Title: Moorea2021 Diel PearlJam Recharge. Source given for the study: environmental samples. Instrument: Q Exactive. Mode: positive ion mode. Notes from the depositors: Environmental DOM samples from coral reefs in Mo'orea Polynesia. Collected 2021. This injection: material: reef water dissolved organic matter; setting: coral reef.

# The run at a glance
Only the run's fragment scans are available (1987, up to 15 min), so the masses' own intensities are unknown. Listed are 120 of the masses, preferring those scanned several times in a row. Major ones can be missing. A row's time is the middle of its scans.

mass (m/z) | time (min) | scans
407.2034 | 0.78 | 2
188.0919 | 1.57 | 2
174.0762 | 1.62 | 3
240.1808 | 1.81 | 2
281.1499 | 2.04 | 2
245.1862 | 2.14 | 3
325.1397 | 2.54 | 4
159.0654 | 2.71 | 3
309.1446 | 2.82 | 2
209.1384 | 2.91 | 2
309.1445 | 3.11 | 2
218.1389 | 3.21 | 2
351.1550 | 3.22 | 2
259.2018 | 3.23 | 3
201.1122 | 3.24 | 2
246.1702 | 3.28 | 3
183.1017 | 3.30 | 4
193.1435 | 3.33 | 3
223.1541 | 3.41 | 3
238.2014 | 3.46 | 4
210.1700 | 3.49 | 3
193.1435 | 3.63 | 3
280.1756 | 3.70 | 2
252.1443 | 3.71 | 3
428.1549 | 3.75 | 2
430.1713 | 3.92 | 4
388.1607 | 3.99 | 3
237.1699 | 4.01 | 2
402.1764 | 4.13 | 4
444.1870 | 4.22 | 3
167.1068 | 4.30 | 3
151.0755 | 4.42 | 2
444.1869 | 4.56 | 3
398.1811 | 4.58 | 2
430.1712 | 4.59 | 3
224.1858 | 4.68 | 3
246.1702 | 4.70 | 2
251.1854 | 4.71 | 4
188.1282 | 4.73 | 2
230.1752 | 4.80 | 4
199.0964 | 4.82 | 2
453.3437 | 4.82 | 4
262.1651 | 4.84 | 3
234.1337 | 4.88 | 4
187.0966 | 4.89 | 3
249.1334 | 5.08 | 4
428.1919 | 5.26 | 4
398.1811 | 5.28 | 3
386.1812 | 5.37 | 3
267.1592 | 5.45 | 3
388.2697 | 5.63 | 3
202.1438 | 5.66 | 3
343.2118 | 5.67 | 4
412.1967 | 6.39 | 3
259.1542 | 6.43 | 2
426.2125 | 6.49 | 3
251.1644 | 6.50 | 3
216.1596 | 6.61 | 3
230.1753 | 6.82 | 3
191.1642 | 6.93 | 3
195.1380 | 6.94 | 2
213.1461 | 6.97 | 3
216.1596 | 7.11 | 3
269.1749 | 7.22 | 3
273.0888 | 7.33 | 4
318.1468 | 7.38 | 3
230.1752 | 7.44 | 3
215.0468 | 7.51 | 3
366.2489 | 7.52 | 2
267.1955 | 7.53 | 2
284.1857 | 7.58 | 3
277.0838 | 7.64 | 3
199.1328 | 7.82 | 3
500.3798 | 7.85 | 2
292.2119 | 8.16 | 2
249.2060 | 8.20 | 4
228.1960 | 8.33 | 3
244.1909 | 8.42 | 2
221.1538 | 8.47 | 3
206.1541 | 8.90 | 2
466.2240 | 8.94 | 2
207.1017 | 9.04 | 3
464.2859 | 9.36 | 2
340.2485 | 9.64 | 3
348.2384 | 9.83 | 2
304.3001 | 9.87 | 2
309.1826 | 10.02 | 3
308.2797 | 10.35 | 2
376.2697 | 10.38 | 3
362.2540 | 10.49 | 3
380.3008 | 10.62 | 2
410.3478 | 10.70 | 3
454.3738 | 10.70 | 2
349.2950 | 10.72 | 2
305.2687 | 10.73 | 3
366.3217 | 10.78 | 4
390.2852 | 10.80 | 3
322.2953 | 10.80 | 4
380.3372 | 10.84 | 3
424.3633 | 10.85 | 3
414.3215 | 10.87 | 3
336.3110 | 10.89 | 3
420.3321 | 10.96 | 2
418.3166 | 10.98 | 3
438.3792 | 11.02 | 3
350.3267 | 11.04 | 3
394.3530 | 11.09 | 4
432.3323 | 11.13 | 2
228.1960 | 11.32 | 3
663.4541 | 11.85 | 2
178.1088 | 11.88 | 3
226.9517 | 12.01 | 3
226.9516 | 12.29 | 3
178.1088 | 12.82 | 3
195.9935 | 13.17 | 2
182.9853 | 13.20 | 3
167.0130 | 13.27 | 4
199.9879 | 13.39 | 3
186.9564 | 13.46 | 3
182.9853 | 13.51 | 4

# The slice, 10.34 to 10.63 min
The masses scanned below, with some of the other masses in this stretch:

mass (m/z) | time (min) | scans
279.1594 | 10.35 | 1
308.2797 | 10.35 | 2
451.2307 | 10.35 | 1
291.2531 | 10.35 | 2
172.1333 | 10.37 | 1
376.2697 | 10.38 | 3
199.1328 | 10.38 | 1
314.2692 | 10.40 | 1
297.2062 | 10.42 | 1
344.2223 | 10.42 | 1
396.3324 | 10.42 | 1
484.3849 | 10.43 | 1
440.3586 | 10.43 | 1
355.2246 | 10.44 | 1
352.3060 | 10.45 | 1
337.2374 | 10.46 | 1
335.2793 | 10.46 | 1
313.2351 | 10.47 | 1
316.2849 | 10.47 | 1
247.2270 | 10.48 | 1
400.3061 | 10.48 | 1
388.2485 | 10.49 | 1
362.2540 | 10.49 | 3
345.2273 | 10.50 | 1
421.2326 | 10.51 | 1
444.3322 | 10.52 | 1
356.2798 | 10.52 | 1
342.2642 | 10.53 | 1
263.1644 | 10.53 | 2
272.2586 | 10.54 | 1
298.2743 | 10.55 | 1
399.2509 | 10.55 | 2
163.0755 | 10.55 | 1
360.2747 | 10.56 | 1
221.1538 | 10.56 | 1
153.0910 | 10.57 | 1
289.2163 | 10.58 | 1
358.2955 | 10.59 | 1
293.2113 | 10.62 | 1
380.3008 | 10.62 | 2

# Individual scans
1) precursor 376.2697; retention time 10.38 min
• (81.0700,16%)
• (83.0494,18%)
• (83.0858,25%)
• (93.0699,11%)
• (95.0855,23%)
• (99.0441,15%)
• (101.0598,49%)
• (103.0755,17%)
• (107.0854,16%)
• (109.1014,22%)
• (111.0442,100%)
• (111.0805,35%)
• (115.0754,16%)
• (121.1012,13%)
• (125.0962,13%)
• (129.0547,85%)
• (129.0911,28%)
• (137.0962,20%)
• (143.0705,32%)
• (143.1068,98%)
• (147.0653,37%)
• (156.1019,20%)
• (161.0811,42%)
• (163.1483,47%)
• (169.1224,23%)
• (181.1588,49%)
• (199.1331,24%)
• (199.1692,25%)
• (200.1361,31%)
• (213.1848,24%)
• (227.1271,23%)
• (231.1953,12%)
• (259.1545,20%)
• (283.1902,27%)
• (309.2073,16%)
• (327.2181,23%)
Ion formula C19H38NO6+; adduct and structure open. Class: Fatty Acyls.

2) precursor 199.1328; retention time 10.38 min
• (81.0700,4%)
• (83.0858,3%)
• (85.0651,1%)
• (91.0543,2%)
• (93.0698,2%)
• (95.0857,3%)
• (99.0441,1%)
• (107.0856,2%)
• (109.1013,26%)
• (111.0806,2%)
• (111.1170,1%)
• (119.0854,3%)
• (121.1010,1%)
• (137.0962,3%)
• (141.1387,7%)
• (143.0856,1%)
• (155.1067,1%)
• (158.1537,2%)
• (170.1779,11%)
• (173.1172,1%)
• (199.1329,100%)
Tentative composition C11H19O3+.

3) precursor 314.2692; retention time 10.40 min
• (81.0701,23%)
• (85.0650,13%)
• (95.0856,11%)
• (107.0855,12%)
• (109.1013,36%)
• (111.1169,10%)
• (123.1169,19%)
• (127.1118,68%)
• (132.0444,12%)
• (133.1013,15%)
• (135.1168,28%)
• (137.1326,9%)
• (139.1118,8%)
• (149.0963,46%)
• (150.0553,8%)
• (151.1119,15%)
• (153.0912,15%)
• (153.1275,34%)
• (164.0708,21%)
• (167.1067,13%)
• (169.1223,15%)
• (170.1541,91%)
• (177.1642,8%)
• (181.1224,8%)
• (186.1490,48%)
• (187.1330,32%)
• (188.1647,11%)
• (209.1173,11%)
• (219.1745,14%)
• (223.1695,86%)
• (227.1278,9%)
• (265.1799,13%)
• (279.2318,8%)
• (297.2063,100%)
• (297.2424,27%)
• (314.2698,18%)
Ion formula C18H36NO3+; adduct and structure open.

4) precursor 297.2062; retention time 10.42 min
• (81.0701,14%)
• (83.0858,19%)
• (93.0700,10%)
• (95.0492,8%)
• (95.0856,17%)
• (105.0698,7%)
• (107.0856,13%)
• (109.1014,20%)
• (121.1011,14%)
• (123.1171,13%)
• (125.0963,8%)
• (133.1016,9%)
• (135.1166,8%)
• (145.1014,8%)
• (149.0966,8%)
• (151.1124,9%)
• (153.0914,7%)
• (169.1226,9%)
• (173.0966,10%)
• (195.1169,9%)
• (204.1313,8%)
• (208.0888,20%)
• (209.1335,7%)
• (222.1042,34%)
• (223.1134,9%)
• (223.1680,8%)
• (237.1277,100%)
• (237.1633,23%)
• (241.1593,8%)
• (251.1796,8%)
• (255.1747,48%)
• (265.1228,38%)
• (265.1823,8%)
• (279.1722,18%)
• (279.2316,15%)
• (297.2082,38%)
Ion formula C17H29O4+; adduct and structure open. A better scan would help confirm this. Some main peaks are unassigned, so the spectrum may be mixed.

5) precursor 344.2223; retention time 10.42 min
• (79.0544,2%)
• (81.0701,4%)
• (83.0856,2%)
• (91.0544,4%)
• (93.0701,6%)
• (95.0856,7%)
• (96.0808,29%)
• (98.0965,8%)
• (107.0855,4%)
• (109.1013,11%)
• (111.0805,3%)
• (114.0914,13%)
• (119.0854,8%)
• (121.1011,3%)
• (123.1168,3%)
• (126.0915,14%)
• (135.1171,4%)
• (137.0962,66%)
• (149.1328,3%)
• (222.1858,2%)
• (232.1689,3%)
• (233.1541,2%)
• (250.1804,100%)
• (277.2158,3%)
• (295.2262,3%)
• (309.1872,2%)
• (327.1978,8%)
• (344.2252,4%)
Ion formula C21H30NO3+; adduct and structure open.

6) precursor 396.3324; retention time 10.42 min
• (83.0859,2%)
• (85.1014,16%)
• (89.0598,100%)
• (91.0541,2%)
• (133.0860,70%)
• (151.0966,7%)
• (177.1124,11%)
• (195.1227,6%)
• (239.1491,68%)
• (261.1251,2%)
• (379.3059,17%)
C20H46NO6+; most likely C20H42O6 as [M+NH4]+. No structure assigned.
Possible structures for C20H42O6 [M+NH4]+ (probability): 52% 2-[2-[2-[2-(2-decoxyethoxy)ethoxy]ethoxy]ethoxy]ethanol, CCCCCCCCCCOCCOCCOCCOCCOCCO; 6% CCCCC(C)CCCCOCCOCCOCCOCCOCCO; 5% CCCCCCC(C)CCOCCOCCOCCOCCOCCO; 4% CC(C)CCCCCCCOCCOCCOCCOCCOCCO; 4% CCCCCC(C)CCCOCCOCCOCCOCCOCCO; 29% something else

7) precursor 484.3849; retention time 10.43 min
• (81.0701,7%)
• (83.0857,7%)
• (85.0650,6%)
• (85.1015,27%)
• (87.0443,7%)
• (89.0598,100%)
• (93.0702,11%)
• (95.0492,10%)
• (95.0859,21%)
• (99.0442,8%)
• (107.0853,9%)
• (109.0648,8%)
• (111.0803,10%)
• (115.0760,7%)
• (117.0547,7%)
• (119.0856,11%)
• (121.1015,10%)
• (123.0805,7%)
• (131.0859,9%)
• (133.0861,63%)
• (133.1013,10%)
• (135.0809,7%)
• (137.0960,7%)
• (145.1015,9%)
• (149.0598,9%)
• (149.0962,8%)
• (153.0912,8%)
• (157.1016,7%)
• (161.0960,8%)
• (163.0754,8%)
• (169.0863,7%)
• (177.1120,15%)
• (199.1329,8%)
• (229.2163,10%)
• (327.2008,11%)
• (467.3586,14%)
C24H54NO8+; most likely C24H50O8 as [M+NH4]+. No structure assigned.
Possible structures for C24H50O8 [M+NH4]+ (probability): 50% CCCCCCCCCCOCCOCCOCCOCCOCCOCCOCCO; 50% something else

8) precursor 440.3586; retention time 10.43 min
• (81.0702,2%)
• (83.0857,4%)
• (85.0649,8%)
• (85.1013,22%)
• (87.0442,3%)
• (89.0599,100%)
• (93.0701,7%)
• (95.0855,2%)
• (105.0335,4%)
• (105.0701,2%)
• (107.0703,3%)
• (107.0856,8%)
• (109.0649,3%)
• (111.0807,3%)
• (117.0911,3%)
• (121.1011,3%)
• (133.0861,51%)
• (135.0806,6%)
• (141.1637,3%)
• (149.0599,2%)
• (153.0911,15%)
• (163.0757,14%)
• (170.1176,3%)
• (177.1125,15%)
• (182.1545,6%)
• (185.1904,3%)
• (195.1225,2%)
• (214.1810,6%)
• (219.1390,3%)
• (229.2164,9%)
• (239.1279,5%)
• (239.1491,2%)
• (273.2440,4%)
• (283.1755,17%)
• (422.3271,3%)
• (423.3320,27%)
C22H50NO7+; most likely C22H46O7 as [M+NH4]+. No structure assigned. Class: Organooxygen compounds.
Possible structures for C22H46O7 [M+NH4]+ (probability): 45% CCCCCCCCCCOCCOCCOCCOCCOCCOCCO; 6% CC(C)CCCCCCCOCCOCCOCCOCCOCCOCCO; 49% something else

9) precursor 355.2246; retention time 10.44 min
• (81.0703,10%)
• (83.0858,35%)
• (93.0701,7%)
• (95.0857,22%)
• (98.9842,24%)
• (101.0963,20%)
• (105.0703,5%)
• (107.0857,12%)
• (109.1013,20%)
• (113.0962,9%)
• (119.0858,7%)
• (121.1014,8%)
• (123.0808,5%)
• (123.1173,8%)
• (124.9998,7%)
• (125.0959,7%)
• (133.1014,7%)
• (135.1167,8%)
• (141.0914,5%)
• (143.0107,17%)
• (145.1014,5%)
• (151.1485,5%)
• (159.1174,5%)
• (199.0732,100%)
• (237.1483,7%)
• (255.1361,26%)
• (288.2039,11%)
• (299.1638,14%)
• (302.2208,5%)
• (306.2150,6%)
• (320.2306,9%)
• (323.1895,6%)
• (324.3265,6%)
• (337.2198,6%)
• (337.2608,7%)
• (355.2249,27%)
C16H36O6P+; most likely C16H35O6P as [M+H]+. No structure assigned.
Possible structures for C16H35O6P [M+H]+ (probability): 22% CCCCOCCOP(=O)(OCCCC)OCCOCCCC (in silico); 78% something else

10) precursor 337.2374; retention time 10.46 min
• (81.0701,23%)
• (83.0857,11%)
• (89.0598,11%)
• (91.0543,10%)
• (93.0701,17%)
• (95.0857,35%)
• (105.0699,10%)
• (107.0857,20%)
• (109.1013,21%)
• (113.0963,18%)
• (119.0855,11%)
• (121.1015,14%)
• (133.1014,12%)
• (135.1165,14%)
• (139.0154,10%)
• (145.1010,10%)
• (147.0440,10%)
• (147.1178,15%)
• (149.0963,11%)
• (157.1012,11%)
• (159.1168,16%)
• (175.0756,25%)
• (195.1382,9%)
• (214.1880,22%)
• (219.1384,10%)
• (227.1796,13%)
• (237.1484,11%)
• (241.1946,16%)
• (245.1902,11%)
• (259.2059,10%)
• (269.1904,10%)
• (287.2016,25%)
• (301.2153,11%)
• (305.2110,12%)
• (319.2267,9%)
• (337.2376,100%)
Ion formula C20H33O4+; adduct and structure open.

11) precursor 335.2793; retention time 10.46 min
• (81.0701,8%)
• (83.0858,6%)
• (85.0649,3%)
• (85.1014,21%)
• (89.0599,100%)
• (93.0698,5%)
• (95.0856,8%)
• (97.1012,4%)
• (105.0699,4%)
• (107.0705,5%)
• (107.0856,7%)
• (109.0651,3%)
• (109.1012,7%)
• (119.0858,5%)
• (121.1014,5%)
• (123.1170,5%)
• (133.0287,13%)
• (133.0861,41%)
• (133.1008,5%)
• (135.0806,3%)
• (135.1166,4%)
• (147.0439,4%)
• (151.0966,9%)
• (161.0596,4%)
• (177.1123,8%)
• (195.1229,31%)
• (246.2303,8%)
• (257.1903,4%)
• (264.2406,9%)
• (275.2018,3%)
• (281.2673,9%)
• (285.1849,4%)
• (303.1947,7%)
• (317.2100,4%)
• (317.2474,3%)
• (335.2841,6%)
C18H39O5+; most likely C18H38O5 as [M+H]+. No structure assigned. Class: Organooxygen compounds.

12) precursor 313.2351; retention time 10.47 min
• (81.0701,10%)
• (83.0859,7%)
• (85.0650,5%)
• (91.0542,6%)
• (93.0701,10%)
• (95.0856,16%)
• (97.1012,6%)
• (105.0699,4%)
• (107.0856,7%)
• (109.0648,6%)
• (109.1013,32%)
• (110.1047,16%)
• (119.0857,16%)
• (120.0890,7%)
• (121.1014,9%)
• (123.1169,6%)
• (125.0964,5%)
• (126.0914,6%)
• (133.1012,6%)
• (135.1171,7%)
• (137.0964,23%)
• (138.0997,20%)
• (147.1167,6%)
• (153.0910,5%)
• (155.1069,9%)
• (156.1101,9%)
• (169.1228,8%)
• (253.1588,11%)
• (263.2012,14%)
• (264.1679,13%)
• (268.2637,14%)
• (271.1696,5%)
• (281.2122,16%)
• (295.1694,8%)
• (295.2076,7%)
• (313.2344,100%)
C16H34NaO4+; most likely C16H34O4 as [M+Na]+. No structure assigned. This ion alone may not settle the call.

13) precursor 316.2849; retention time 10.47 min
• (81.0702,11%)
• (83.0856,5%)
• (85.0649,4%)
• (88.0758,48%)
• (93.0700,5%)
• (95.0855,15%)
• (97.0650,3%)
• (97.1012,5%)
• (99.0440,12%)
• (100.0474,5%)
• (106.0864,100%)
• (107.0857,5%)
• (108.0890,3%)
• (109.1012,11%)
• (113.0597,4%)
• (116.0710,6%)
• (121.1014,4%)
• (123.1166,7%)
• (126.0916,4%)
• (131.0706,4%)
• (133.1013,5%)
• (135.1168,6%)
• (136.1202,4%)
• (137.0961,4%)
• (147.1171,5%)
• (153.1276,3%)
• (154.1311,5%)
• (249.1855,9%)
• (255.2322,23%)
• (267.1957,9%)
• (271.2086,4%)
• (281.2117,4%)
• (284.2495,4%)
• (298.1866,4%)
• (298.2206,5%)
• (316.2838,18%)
C18H38NO3+; most likely C18H37NO3 as [M+H]+. No structure assigned.
Possible structures for C18H37NO3 [M+H]+ (probability): 42% N,N-bis(2-hydroxyethyl)tetradecanamide, CCCCCCCCCCCCCC(=O)N(CCO)CCO; 58% something else

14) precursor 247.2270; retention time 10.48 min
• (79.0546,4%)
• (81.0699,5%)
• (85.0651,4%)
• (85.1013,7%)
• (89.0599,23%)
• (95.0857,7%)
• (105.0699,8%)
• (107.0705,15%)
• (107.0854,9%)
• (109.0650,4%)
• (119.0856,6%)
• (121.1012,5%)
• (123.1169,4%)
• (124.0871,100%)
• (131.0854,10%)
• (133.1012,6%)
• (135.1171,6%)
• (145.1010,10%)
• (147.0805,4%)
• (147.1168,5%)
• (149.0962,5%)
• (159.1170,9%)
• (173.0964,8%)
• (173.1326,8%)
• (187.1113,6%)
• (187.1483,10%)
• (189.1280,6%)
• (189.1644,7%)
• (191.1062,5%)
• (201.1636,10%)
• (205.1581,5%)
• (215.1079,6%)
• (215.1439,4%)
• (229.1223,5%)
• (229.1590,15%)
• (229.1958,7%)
C14H31O3+; most likely C14H30O3 as [M+H]+. No structure assigned.

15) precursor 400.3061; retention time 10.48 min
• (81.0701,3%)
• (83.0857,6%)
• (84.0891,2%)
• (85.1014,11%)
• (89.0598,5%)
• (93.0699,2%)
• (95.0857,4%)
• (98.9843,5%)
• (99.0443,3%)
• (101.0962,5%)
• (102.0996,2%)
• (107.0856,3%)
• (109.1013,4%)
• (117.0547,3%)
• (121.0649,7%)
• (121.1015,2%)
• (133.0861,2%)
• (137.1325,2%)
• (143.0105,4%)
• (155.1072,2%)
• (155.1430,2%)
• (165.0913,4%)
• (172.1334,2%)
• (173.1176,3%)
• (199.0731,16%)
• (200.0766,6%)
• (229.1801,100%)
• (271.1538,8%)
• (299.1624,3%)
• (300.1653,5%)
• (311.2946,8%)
C22H42NO5+; most likely C22H38O5 as [M+NH4]+. No structure assigned.
Possible structures for C22H38O5 [M+NH4]+ (probability): 11% Triton X-45(n=4), CC(C)(C)CC(C)(C)c1ccc(OCCOCCOCCOCCO)cc1; 89% something else

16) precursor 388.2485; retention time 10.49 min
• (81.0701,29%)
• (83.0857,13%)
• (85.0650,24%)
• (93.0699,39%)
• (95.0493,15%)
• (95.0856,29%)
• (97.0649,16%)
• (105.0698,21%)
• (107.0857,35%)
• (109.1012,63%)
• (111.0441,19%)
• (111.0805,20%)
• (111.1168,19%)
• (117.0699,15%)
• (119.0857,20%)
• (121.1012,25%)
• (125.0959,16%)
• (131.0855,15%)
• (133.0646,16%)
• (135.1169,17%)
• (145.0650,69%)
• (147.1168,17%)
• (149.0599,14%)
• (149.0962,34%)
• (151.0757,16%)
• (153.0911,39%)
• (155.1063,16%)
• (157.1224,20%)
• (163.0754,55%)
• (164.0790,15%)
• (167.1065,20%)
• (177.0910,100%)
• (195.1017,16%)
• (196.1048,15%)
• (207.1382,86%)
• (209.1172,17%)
Ion formula C23H34NO4+; adduct and structure open.

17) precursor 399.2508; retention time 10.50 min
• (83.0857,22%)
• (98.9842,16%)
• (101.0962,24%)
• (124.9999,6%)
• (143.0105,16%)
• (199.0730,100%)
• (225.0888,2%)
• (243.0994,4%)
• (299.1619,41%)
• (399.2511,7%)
Tri(butoxyethyl)phosphate, C18H39O7P, [M+H]+, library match (level 2). SMILES O(CCOCCCC)P(=O)(OCCOCCCC)OCCOCCCC

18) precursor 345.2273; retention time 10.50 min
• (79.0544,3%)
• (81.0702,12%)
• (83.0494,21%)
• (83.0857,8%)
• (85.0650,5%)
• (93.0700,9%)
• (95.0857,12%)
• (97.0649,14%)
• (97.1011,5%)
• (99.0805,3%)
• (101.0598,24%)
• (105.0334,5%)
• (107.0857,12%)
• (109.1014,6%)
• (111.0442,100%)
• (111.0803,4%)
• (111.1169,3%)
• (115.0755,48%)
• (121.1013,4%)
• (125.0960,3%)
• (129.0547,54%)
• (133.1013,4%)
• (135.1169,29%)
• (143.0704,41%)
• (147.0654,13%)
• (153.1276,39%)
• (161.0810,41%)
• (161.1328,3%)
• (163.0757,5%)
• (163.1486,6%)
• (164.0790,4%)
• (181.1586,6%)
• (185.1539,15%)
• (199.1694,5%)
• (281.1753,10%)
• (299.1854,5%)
C18H33O6+; most likely C18H32O6 as [M+H]+. No structure assigned.

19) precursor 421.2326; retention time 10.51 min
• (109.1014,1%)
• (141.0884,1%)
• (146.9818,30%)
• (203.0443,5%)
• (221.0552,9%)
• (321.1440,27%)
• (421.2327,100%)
Appears at about the same time as scan 17, and together they fit one molecule, C18H39O7P, as [M+H]+ there and [M+Na]+ here. That would make the ion C18H39NaO7P+.
Possible structures for C18H39O7P [M+Na]+ (probability): 17% Tri(butoxyethyl)phosphate, CCCCOCCOP(=O)(OCCOCCCC)OCCOCCCC; 83% something else

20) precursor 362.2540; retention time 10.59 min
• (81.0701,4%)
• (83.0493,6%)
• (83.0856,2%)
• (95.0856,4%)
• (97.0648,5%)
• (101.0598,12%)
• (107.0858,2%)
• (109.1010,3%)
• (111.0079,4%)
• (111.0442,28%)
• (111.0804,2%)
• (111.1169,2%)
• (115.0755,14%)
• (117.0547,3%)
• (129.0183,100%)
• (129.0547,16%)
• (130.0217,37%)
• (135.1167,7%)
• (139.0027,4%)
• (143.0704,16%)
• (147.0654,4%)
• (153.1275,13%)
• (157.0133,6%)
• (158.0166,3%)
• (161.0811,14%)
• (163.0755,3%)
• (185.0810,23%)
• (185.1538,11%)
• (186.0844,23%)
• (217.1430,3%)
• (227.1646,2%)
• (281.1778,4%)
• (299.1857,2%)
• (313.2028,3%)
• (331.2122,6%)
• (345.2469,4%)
Appears at about the same time as scan 18, and the two masses fit one molecule, C18H32O6, as [M+H]+ there and [M+NH4]+ here. The ion is then C18H36NO6+.

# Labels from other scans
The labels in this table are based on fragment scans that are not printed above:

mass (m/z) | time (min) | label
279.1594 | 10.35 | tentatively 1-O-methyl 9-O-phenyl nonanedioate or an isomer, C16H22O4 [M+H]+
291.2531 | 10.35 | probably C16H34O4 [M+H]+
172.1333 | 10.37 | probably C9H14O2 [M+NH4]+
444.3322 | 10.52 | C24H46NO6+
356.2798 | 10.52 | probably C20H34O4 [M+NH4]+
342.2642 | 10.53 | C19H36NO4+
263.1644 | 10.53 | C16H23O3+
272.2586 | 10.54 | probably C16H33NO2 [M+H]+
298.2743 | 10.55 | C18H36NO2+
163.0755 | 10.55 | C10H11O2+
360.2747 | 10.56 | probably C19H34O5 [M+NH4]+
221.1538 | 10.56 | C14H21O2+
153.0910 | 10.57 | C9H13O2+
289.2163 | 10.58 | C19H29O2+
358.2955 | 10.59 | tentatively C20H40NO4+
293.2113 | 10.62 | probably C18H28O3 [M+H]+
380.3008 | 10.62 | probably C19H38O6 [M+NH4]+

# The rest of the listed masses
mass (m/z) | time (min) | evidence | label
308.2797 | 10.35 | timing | probably [M+NH4]+ of the molecule that gives 291.2531 (C16H34O4)
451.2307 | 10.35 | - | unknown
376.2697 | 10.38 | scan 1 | C19H38NO6+
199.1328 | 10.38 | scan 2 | tentatively C11H19O3+
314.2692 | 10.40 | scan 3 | C18H36NO3+
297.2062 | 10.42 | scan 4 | probably C17H29O4+ (the spectrum may be mixed)
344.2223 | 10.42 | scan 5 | C21H30NO3+
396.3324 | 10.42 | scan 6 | probably C20H42O6 [M+NH4]+, in a PEG-type series, so probably a contaminant
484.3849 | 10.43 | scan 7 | probably C24H50O8 [M+NH4]+, in a PEG-type series, so probably a contaminant
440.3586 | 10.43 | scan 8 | probably C22H46O7 [M+NH4]+, in a PEG-type series, so probably a contaminant
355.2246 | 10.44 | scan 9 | probably C16H35O6P [M+H]+
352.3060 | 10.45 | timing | probably [M+NH4]+ of the molecule that gives 335.2793 (C18H38O5)
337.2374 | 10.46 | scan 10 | C20H33O4+
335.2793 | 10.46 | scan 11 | probably C18H38O5 [M+H]+
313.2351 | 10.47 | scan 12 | probably C16H34O4 [M+Na]+
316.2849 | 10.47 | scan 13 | probably C18H37NO3 [M+H]+
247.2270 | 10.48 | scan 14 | probably C14H30O3 [M+H]+
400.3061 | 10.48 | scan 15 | probably C22H38O5 [M+NH4]+
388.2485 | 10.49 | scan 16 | C23H34NO4+
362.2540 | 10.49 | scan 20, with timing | probably [M+NH4]+ of the molecule that gives 345.2273 (C18H32O6)
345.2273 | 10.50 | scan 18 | probably C18H32O6 [M+H]+
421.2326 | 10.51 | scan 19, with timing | probably [M+Na]+ of the molecule that gives 399.2509 (putatively Tri(butoxyethyl)phosphate), usually a lab contaminant
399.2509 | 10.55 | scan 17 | putatively Tri(butoxyethyl)phosphate, C18H39O7P [M+H]+, usually a lab contaminant

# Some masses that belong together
- At 10.35 min, 2 masses probably come from one molecule, C16H34O4: 291.2531 [M+H]+ and 308.2797 [M+NH4]+.
- At 10.46 min, 2 masses probably come from one molecule, C18H38O5: 335.2793 [M+H]+ and 352.3060 [M+NH4]+.
- At 10.50 min, 2 masses probably come from one molecule, C18H32O6: 345.2273 [M+H]+ and 362.2540 [M+NH4]+.
- At 10.55 min, 2 masses probably come from one molecule, putatively Tri(butoxyethyl)phosphate (C18H39O7P), usually a lab contaminant: 399.2509 [M+H]+ and 421.2326 [M+Na]+.